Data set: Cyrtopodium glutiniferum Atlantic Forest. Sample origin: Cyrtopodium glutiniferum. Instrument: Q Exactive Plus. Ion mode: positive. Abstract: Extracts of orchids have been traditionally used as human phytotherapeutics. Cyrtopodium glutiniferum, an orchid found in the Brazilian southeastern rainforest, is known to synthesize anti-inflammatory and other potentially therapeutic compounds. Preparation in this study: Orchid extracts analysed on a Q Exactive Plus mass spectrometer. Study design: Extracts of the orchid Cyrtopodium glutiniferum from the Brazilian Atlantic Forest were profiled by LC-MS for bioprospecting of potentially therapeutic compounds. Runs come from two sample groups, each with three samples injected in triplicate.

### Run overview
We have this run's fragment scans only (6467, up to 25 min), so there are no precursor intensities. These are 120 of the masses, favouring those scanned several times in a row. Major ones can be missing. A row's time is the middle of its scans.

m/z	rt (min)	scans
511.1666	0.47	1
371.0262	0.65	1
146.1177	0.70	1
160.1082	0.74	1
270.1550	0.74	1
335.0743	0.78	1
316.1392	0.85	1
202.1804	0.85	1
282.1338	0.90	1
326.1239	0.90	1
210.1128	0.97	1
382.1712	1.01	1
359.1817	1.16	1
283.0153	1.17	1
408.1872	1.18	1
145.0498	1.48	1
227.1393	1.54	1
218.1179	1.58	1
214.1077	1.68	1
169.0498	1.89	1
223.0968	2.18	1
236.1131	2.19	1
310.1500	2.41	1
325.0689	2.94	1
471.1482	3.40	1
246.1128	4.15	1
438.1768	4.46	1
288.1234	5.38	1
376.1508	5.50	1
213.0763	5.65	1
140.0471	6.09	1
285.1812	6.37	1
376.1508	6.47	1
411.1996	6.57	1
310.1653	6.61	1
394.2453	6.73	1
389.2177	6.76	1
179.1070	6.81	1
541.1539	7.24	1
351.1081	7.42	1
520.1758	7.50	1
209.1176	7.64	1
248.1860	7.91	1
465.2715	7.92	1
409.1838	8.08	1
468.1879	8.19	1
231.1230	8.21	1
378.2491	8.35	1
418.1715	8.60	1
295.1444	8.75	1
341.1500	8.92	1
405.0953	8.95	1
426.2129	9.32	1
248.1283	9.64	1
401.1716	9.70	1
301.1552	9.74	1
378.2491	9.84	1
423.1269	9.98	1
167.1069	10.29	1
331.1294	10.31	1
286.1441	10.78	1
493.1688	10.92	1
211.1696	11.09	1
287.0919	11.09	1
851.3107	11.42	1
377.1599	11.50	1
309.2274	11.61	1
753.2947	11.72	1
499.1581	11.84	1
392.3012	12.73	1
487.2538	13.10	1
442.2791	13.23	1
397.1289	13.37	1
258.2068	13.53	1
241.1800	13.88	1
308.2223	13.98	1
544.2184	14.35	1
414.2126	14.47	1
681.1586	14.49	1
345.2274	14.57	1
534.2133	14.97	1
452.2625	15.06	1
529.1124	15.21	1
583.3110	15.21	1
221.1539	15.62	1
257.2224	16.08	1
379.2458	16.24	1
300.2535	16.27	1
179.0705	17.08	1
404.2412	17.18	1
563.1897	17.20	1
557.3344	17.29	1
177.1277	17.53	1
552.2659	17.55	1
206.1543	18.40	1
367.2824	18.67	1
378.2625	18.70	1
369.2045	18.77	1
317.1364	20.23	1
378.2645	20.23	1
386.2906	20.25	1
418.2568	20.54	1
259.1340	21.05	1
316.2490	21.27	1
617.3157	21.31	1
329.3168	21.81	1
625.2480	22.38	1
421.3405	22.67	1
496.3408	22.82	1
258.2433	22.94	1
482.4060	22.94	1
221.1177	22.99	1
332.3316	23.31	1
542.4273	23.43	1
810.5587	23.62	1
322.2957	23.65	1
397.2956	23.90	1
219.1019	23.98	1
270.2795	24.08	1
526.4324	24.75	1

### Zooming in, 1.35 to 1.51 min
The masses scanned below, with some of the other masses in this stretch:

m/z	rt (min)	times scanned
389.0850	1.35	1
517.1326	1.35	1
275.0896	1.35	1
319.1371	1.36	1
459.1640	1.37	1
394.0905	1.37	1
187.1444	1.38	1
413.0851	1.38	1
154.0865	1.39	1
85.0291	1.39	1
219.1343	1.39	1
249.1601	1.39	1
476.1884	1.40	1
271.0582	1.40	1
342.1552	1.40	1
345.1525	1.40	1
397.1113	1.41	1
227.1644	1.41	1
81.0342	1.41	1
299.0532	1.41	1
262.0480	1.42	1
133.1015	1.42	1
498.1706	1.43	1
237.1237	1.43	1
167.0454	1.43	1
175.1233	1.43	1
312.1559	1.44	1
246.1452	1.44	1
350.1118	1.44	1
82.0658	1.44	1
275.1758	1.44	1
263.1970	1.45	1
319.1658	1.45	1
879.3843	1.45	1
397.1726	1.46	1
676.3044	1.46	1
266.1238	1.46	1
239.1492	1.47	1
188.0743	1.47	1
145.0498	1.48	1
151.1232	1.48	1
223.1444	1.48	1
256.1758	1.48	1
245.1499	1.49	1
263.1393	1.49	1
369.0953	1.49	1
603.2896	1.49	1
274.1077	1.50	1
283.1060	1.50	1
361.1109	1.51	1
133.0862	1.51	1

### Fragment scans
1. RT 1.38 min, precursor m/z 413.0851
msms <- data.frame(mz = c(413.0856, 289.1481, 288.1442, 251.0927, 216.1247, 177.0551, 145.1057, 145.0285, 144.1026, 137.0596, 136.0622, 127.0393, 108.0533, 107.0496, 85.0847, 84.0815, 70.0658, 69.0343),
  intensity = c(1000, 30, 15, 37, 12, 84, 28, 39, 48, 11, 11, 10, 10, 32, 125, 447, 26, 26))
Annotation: Fragments with one fitting formula: 144.1026 C7H14NO2+, 107.0496 C7H7O+, 84.0815 C5H10N+, 70.0658 C4H8N+, 69.0343 C4H5O+. Possible markers: 84.0815 (lysine or pipecolate immonium).

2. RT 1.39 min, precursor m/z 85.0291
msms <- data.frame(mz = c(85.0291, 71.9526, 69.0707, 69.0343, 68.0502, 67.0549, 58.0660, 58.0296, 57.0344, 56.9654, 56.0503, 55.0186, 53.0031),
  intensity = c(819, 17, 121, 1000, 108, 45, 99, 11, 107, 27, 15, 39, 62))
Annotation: Tentative composition C4H5O2+.

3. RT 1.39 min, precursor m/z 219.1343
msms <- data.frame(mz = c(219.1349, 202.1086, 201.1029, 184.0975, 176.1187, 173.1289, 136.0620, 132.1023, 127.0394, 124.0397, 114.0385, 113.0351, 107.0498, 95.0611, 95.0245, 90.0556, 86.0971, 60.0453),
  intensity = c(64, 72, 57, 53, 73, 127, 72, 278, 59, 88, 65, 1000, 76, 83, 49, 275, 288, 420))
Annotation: Likely formula C9H18N2O4 ([M+H]+, ion C9H19N2O4+). Likely class: Carboxylic acids and derivatives.
Peak assignments: 60.0453 = C2H6NO+; 86.0971 = C5H12N+; 90.0556 = C3H8NO2+; 95.0245 = C4H3N2O+; 95.0611 = C5H7N2+; 107.0498 = C7H7O+; 113.0351 = C4H5N2O2+; 124.0397 = C6H6NO2+; 127.0394 = C6H7O3+; 132.1023 = C6H14NO2+; 136.0620 = C4H10NO4+; 173.1289 = C8H17N2O2+; 184.0975 = C9H14NO3+; 202.1086 = C9H16NO4+; 219.1349 = precursor

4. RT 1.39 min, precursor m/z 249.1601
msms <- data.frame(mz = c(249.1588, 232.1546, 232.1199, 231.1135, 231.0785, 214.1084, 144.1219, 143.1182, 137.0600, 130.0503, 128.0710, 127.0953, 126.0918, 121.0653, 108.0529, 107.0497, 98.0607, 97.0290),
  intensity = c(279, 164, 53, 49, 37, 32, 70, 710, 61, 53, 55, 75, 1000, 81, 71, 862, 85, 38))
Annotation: Likely formula C14H20N2O2 ([M+H]+, ion C14H21N2O2+).
Peak assignments: 98.0607 = C5H8NO+; 107.0497 = C7H7O+; 121.0653 = C8H9O+; 126.0918 = C7H12NO+; 128.0710 = C6H10NO2+; 137.0600 = C8H9O2+; 143.1182 = C7H15N2O+; 249.1588 = precursor

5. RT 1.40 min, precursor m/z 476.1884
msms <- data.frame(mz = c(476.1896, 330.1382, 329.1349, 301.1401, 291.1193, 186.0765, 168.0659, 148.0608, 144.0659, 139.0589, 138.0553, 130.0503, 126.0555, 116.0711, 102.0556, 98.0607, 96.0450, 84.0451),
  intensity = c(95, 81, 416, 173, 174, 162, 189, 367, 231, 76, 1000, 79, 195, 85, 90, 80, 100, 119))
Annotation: (anNAM)-Ae, CC(=O)NC1C2OCC(O2)C(O)C1OC(C)C(=O)NC(C)C(=O)NC(CCC(=O)O)C(=O)O or a close isomer (C19H29N3O11, [M+H]+). Likely class: Carboxylic acids and derivatives.
Peak assignments: 84.0451 = C4H6NO+; 96.0450 = C5H6NO+; 98.0607 = C5H8NO+; 102.0556 = C4H8NO2+; 116.0711 = C5H10NO2+; 126.0555 = C6H8NO2+; 130.0503 = C5H8NO3+; 138.0553 = C7H8NO2+; 144.0659 = C6H10NO3+; 148.0608 = C5H10NO4+; 168.0659 = C8H10NO3+; 186.0765 = C8H12NO4+; 291.1193 = C11H19N2O7+; 301.1401 = C13H21N2O6+; 476.1896 = precursor
Chance of each structure: (anNAM)-Ae, CC(=O)NC1C2OCC(O2)C(O)C1OC(C)C(=O)NC(C)C(=O)NC(CCC(=O)O)C(=O)O as [M+H]+, p=0.28; CC(=O)NC1C(O)OC(CO)C(O)C1OC(C)C(=O)NC(C)C(=O)NC(CCC(=O)O)C(=O)O as [M+H-H2O]+, p=0.16; not listed, p=0.56

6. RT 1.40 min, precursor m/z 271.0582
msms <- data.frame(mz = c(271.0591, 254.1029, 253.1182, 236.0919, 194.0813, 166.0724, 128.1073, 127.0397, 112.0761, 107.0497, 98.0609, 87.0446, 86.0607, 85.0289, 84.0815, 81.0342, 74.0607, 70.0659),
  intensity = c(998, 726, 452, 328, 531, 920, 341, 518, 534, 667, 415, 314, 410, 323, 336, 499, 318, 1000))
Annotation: Fragments with one fitting formula: 127.0397 C6H7O3+, 112.0761 C6H10NO+, 107.0497 C7H7O+, 98.0609 C5H8NO+, 87.0446 C4H7O2+, 86.0607 C4H8NO+, 85.0289 C4H5O2+, 84.0815 C5H10N+, 81.0342 C5H5O+, 74.0607 C3H8NO+, 70.0659 C4H8N+. Possible markers: 84.0815 (lysine or pipecolate immonium), 70.0659 (proline immonium).

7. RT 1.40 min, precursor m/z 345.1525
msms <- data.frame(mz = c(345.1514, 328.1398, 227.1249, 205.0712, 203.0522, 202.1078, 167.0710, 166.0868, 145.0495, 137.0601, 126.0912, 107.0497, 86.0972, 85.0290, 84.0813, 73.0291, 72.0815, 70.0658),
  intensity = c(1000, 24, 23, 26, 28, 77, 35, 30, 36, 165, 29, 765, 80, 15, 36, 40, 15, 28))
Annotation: Fragments with one fitting formula: 107.0497 C7H7O+, 86.0972 C5H12N+, 73.0291 C3H5O2+.

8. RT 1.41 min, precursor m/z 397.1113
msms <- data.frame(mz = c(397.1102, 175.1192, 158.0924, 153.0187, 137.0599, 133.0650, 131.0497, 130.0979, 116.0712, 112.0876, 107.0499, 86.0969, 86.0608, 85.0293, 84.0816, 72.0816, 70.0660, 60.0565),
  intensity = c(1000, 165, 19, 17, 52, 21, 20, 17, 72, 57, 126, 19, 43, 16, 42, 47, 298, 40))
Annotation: Fragments with one fitting formula: 153.0187 C7H5O4+, 133.0650 C9H9O+, 130.0979 C5H12N3O+, 116.0712 C5H10NO2+, 112.0876 C5H10N3+, 107.0499 C7H7O+, 86.0969 C5H12N+, 86.0608 C4H8NO+, 85.0293 C4H5O2+, 84.0816 C5H10N+, 72.0816 C4H10N+.

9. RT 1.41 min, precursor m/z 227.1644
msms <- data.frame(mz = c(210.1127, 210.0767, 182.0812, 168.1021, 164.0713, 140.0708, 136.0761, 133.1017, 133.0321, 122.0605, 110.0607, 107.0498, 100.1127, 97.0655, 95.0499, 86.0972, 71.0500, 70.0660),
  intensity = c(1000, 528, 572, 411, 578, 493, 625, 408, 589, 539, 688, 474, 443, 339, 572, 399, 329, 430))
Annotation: Fragments with one fitting formula: 97.0655 C6H9O+, 95.0499 C6H7O+.

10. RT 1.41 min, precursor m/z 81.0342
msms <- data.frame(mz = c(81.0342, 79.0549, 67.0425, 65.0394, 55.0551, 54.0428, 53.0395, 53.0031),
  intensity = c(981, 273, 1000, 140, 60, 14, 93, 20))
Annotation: Tentative composition C5H5O+.

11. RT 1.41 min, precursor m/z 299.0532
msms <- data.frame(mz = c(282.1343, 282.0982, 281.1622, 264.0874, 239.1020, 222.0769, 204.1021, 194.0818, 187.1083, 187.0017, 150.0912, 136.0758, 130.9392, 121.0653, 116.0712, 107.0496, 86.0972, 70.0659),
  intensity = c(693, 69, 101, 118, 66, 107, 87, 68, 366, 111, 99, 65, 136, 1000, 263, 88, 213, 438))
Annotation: Fragments with one fitting formula: 121.0653 C8H9O+, 116.0712 C5H10NO2+, 107.0496 C7H7O+, 86.0972 C5H12N+. Possible markers: 86.0972 (leucine or isoleucine immonium).

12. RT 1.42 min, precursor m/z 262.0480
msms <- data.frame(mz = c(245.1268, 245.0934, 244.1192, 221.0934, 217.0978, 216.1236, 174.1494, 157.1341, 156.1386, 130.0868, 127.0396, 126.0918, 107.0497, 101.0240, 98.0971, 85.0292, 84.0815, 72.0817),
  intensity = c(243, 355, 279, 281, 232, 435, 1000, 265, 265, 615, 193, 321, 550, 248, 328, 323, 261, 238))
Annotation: Fragments with one fitting formula: 130.0868 C6H12NO2+, 127.0396 C6H7O3+, 126.0918 C7H12NO+, 107.0497 C7H7O+, 101.0240 C4H5O3+, 98.0971 C6H12N+, 85.0292 C4H5O2+, 84.0815 C5H10N+. Possible markers: 84.0815 (lysine or pipecolate immonium).

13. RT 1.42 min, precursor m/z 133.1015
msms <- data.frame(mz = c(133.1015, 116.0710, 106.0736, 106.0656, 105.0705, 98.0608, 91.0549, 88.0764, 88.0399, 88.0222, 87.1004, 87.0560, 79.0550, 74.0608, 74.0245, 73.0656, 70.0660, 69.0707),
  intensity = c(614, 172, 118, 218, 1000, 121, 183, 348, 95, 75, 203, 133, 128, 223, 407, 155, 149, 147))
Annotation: Neutral losses: C2H4 to 105.0705, C3H6 to 91.0549. Fragments with one fitting formula: 105.0705 C8H9+, 91.0549 C7H7+, 79.0550 C6H7+. Possible markers: 91.0549 (benzyl or tropylium).

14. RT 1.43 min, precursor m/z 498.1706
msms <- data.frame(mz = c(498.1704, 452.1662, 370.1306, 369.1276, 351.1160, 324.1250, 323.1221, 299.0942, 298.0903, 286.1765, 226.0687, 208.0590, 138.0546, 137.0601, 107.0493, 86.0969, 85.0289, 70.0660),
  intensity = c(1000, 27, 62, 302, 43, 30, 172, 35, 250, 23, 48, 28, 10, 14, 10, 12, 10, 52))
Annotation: Elutes with scan 5, and the two masses fit one molecule, C19H29N3O11, as [M+H]+ there and [M+Na]+ here. (anNAM)-Ae, CC(=O)NC1C2OCC(O2)C(O)C1OC(C)C(=O)NC(C)C(=O)NC(CCC(=O)O)C(=O)O or a close isomer (C19H29N3O11, [M+Na]+). Likely class: Carboxylic acids and derivatives.
Peak assignments: 70.0660 = C4H8N+; 86.0969 = C5H12N+; 137.0601 = C8H9O2+; 208.0590 = C8H11NNaO4+; 323.1221 = C13H20N2NaO6+; 369.1276 = C14H22N2NaO8+; 452.1662 = C18H27N3NaO9+; 498.1704 = precursor
Chance of each structure for C19H29N3O11 [M+Na]+: (anNAM)-Ae, CC(=O)NC1C2OCC(O2)C(O)C1OC(C)C(=O)NC(C)C(=O)NC(CCC(=O)O)C(=O)O, p=0.43; not listed, p=0.57

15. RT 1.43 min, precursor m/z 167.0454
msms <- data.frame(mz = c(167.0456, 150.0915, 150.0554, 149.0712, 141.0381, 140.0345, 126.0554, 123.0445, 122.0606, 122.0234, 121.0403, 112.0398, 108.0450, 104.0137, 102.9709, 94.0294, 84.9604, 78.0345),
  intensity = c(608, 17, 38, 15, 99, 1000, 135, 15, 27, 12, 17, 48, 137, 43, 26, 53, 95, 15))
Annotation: Likely formula C7H6N2O3 ([M+H]+, ion C7H7N2O3+). Likely class: Pyridines and derivatives.
Peak assignments: 94.0294 = C5H4NO+; 108.0450 = C6H6NO+; 112.0398 = C5H6NO2+; 140.0345 = C6H6NO3+; 167.0456 = precursor

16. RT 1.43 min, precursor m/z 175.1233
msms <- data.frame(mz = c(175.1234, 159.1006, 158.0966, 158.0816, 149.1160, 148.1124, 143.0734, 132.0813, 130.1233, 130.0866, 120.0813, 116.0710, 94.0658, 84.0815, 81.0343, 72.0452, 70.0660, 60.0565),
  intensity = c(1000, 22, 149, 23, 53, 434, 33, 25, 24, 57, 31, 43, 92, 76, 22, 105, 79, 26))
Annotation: The ion is C11H15N2+. May be an in-source fragment.
Peak assignments: 70.0660 = C4H8N+; 84.0815 = C5H10N+; 94.0658 = C6H8N+; 120.0813 = C8H10N+; 132.0813 = C9H10N+; 148.1124 = C10H14N+; 158.0966 = C11H12N+; 175.1234 = precursor

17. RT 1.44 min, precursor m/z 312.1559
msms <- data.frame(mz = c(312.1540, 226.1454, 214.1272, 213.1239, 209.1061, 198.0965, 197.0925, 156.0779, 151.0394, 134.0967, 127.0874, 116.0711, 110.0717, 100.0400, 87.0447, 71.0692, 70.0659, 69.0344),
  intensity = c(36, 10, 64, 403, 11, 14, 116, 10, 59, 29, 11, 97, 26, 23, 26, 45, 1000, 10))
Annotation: Likely formula C14H21N3O5 ([M+H]+, ion C14H22N3O5+). Likely class: Polypeptides.
Peak assignments: 70.0659 = C4H8N+; 116.0711 = C5H10NO2+; 151.0394 = C8H7O3+; 197.0925 = C9H13N2O3+; 213.1239 = C10H17N2O3+; 312.1540 = precursor
Chance of each structure for C14H21N3O5 [M+H]+: CC(=O)NCC(=O)N1CCCC1C(=O)N1CCCC1C(=O)O (in silico), p=0.20; not listed, p=0.80

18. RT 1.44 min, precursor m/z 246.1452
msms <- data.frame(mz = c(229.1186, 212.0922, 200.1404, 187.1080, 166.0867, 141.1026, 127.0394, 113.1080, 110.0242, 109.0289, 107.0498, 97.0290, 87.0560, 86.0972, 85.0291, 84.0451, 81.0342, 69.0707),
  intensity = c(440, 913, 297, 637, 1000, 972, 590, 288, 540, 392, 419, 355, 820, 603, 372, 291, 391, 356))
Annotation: Likely formula C10H19N3O4 ([M+H]+, ion C10H20N3O4+). Likely class: Carboxylic acids and derivatives.
Peak assignments: 69.0707 = C5H9+; 81.0342 = C5H5O+; 84.0451 = C4H6NO+; 85.0291 = C4H5O2+; 86.0972 = C5H12N+; 87.0560 = C3H7N2O+; 97.0290 = C5H5O2+; 107.0498 = C7H7O+; 109.0289 = C6H5O2+; 110.0242 = C5H4NO2+; 113.1080 = C6H13N2+; 127.0394 = C6H7O3+; 141.1026 = C7H13N2O+; 166.0867 = C9H12NO2+; 187.1080 = C8H15N2O3+; 200.1404 = C9H18N3O2+; 229.1186 = C10H17N2O4+

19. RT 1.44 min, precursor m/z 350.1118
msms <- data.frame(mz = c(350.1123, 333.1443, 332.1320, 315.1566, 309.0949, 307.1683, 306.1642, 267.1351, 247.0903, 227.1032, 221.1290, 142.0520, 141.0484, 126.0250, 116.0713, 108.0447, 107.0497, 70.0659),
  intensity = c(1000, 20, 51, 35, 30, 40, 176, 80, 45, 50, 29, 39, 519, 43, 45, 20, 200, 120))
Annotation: Elutes with scan 17, and together they fit one molecule, C14H21N3O5, as [M+H]+ there and [M+K]+ here. That would make the ion C14H21KN3O5+.

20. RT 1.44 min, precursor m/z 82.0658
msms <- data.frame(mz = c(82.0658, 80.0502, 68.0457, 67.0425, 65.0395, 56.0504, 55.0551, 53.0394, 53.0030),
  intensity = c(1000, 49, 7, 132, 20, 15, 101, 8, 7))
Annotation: The ion is C5H8N+.
Peak assignments: 53.0394 = C4H5+; 55.0551 = C4H7+; 56.0504 = C3H6N+; 65.0395 = C5H5+; 82.0658 = precursor
Chance of each structure for C5H7N [M+H]+: 2-Methyl-1H-pyrrole, Cc1ccc[nH]1, p=0.14; 1-Methylpyrrole, Cn1cccc1, p=0.06; not listed, p=0.80

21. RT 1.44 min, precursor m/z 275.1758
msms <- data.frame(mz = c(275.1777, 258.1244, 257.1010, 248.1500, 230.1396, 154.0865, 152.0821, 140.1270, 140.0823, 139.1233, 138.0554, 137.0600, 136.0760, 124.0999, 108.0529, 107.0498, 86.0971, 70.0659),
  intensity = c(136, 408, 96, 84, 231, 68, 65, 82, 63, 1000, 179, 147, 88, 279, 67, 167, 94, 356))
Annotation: Tentative composition C16H23N2O2+.
Peak assignments: 70.0659 = C4H8N+; 86.0971 = C5H12N+; 107.0498 = C7H7O+; 136.0760 = C8H10NO+; 137.0600 = C8H9O2+; 138.0554 = C7H8NO2+; 139.1233 = C8H15N2+; 154.0865 = C8H12NO2+; 275.1777 = precursor

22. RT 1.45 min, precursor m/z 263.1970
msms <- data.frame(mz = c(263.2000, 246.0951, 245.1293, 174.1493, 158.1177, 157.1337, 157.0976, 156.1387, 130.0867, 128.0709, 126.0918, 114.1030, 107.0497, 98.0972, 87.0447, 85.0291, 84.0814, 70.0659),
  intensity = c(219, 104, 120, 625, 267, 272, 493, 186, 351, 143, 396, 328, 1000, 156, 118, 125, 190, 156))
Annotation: Tentative composition C12H27N2O4+.
Peak assignments: 70.0659 = C4H8N+; 84.0814 = C5H10N+; 85.0291 = C4H5O2+; 87.0447 = C4H7O2+; 98.0972 = C6H12N+; 107.0497 = C7H7O+; 126.0918 = C7H12NO+; 128.0709 = C6H10NO2+; 130.0867 = C6H12NO2+; 156.1387 = C9H18NO+; 157.1337 = C8H17N2O+; 158.1177 = C8H16NO2+; 174.1493 = C9H20NO2+; 263.2000 = precursor

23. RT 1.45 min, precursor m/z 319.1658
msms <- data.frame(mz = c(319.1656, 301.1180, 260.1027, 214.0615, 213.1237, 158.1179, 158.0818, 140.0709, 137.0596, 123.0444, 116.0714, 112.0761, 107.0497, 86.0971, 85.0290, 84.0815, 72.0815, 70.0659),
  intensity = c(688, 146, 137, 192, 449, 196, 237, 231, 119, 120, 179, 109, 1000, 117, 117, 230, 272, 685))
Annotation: Tentative composition C17H23N2O4+.
Peak assignments: 70.0659 = C4H8N+; 72.0815 = C4H10N+; 84.0815 = C5H10N+; 85.0290 = C4H5O2+; 86.0971 = C5H12N+; 107.0497 = C7H7O+; 112.0761 = C6H10NO+; 116.0714 = C5H10NO2+; 123.0444 = C7H7O2+; 137.0596 = C8H9O2+; 140.0709 = C7H10NO2+; 158.0818 = C7H12NO3+; 158.1179 = C8H16NO2+; 213.1237 = C10H17N2O3+; 319.1656 = precursor

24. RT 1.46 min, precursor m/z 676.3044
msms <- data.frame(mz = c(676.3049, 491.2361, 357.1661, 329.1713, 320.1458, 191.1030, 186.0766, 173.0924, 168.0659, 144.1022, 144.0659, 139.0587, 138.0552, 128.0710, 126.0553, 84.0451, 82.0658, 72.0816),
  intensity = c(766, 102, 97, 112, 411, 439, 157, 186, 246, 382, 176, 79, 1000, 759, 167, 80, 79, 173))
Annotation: Likely formula C28H45N5O14 ([M+H]+, ion C28H46N5O14+).
Peak assignments: 72.0816 = C4H10N+; 82.0658 = C5H8N+; 84.0451 = C4H6NO+; 126.0553 = C6H8NO2+; 128.0710 = C6H10NO2+; 138.0552 = C7H8NO2+; 144.0659 = C6H10NO3+; 144.1022 = C7H14NO2+; 168.0659 = C8H10NO3+; 173.0924 = C7H13N2O3+; 186.0766 = C8H12NO4+; 191.1030 = C7H15N2O4+; 676.3049 = precursor
Chance of each structure for C28H45N5O14 [M+H]+: CC(=O)NC1C2OCC(O2)C(O)C1OC(C)C(=O)NC(C(=O)NC(CCC(=O)NC(CCCC(N)C(=O)O)C(=O)O)C(=O)O)C(C)C (in silico), p=0.12; not listed, p=0.88

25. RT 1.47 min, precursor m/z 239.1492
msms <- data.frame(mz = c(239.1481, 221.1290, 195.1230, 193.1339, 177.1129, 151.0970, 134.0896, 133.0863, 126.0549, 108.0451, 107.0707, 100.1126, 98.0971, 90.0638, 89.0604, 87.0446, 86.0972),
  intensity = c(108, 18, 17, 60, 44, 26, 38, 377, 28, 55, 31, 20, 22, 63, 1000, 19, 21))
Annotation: Likely pentaethylene glycol, OCCOCCOCCOCCOCCO or a close isomer (C10H22O6, [M+H]+). Likely class: Organooxygen compounds.
Peak assignments: 89.0604 = C4H9O2+; 133.0863 = C6H13O3+; 177.1129 = C8H17O4+; 239.1481 = precursor
Chance of each structure for C10H22O6 [M+H]+: pentaethylene glycol, OCCOCCOCCOCCOCCO, p=0.44; not listed, p=0.56

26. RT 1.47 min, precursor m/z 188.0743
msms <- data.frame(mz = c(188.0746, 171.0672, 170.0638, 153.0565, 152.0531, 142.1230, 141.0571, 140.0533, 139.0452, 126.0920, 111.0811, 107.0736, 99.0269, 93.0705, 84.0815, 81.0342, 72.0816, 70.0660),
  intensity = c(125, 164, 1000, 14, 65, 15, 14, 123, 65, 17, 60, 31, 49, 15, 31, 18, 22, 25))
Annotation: The ion is C8H14NO2S+. Likely class: Azoles.
Peak assignments: 99.0269 = C5H7S+; 111.0811 = C7H11O+; 140.0533 = C7H10NS+; 152.0531 = C8H10NS+; 170.0638 = C8H12NOS+; 188.0746 = precursor

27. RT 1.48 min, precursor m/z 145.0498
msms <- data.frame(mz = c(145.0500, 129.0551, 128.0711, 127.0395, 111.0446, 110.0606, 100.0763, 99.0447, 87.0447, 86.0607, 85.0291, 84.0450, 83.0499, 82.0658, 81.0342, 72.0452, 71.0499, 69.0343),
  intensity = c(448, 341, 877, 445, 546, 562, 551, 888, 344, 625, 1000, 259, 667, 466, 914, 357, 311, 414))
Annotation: Neutral losses: H2O to 127.0395, CH2O2 to 99.0447, C2H4O2 to 85.0291, CH2O2 + H2O to 81.0342. Fragments with one fitting formula: 129.0551 C6H9O3+, 127.0395 C6H7O3+, 111.0446 C6H7O2+, 110.0606 C6H8NO+, 99.0447 C5H7O2+, 87.0447 C4H7O2+, 85.0291 C4H5O2+, 84.0450 C4H6NO+, 83.0499 C5H7O+, 82.0658 C5H8N+, 81.0342 C5H5O+, 72.0452 C3H6NO+, 71.0499 C4H7O+, 69.0343 C4H5O+. Possible markers: 84.0450 (glutamate or glutamine fragment).

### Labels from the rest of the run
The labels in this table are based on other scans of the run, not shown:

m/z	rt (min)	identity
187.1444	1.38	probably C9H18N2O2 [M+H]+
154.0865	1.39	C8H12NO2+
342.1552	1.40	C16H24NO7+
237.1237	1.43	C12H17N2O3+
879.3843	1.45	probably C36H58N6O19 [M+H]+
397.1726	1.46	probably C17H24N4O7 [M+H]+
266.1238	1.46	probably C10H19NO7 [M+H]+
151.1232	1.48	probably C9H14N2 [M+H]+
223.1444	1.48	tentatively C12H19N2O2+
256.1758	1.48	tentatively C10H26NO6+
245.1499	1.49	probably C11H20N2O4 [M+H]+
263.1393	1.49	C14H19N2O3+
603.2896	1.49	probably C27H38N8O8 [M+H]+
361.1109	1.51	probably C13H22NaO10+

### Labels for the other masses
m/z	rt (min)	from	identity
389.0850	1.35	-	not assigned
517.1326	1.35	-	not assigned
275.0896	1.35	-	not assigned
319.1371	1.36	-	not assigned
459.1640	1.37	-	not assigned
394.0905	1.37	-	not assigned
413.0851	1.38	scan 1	not assigned
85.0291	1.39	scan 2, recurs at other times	tentatively C4H5O2+ (perhaps background, or a peak's tail)
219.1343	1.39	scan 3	probably C9H18N2O4 [M+H]+
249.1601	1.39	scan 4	probably C14H20N2O2 [M+H]+
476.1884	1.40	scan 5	(anNAM)-Ae or an isomer, C19H29N3O11 [M+H]+
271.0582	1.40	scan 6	not assigned
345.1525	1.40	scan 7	not assigned
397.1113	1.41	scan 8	not assigned
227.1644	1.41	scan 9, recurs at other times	not assigned (perhaps background, or a peak's tail)
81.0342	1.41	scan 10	tentatively C5H5O+
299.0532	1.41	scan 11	not assigned
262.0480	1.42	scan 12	not assigned
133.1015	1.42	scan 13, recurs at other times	not assigned (perhaps background, or a peak's tail)
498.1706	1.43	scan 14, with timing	probably [M+Na]+ of the molecule that gives 476.1884 ((anNAM)-Ae or an isomer)
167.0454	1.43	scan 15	probably C7H6N2O3 [M+H]+
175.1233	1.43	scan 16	C11H15N2+
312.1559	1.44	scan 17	probably C14H21N3O5 [M+H]+
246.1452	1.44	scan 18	probably C10H19N3O4 [M+H]+
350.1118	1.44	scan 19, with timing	probably [M+K]+ of the molecule that gives 312.1559 (C14H21N3O5)
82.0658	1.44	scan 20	C5H8N+
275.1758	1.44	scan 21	tentatively C16H23N2O2+
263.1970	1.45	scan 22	tentatively C12H27N2O4+
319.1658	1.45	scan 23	tentatively C17H23N2O4+
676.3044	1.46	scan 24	probably C28H45N5O14 [M+H]+
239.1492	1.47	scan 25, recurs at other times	likely pentaethylene glycol or an isomer, C10H22O6 [M+H]+, usually a lab contaminant (perhaps background, or a peak's tail)
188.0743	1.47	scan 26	C8H14NO2S+
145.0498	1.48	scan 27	not assigned
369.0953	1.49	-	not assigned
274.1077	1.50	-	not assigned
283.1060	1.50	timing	probably [M+K]+ of the molecule that gives 245.1499 (C11H20N2O4)
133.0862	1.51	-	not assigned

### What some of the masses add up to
- At 1.40 min, 2 masses probably come from one molecule, (anNAM)-Ae or an isomer (C19H29N3O11): 476.1884 [M+H]+ and 498.1706 [M+Na]+.
- At 1.44 min, 2 masses probably come from one molecule, C14H21N3O5: 312.1559 [M+H]+ and 350.1118 [M+K]+.
- At 1.49 min, 2 masses probably come from one molecule, C11H20N2O4: 245.1499 [M+H]+ and 283.1060 [M+K]+.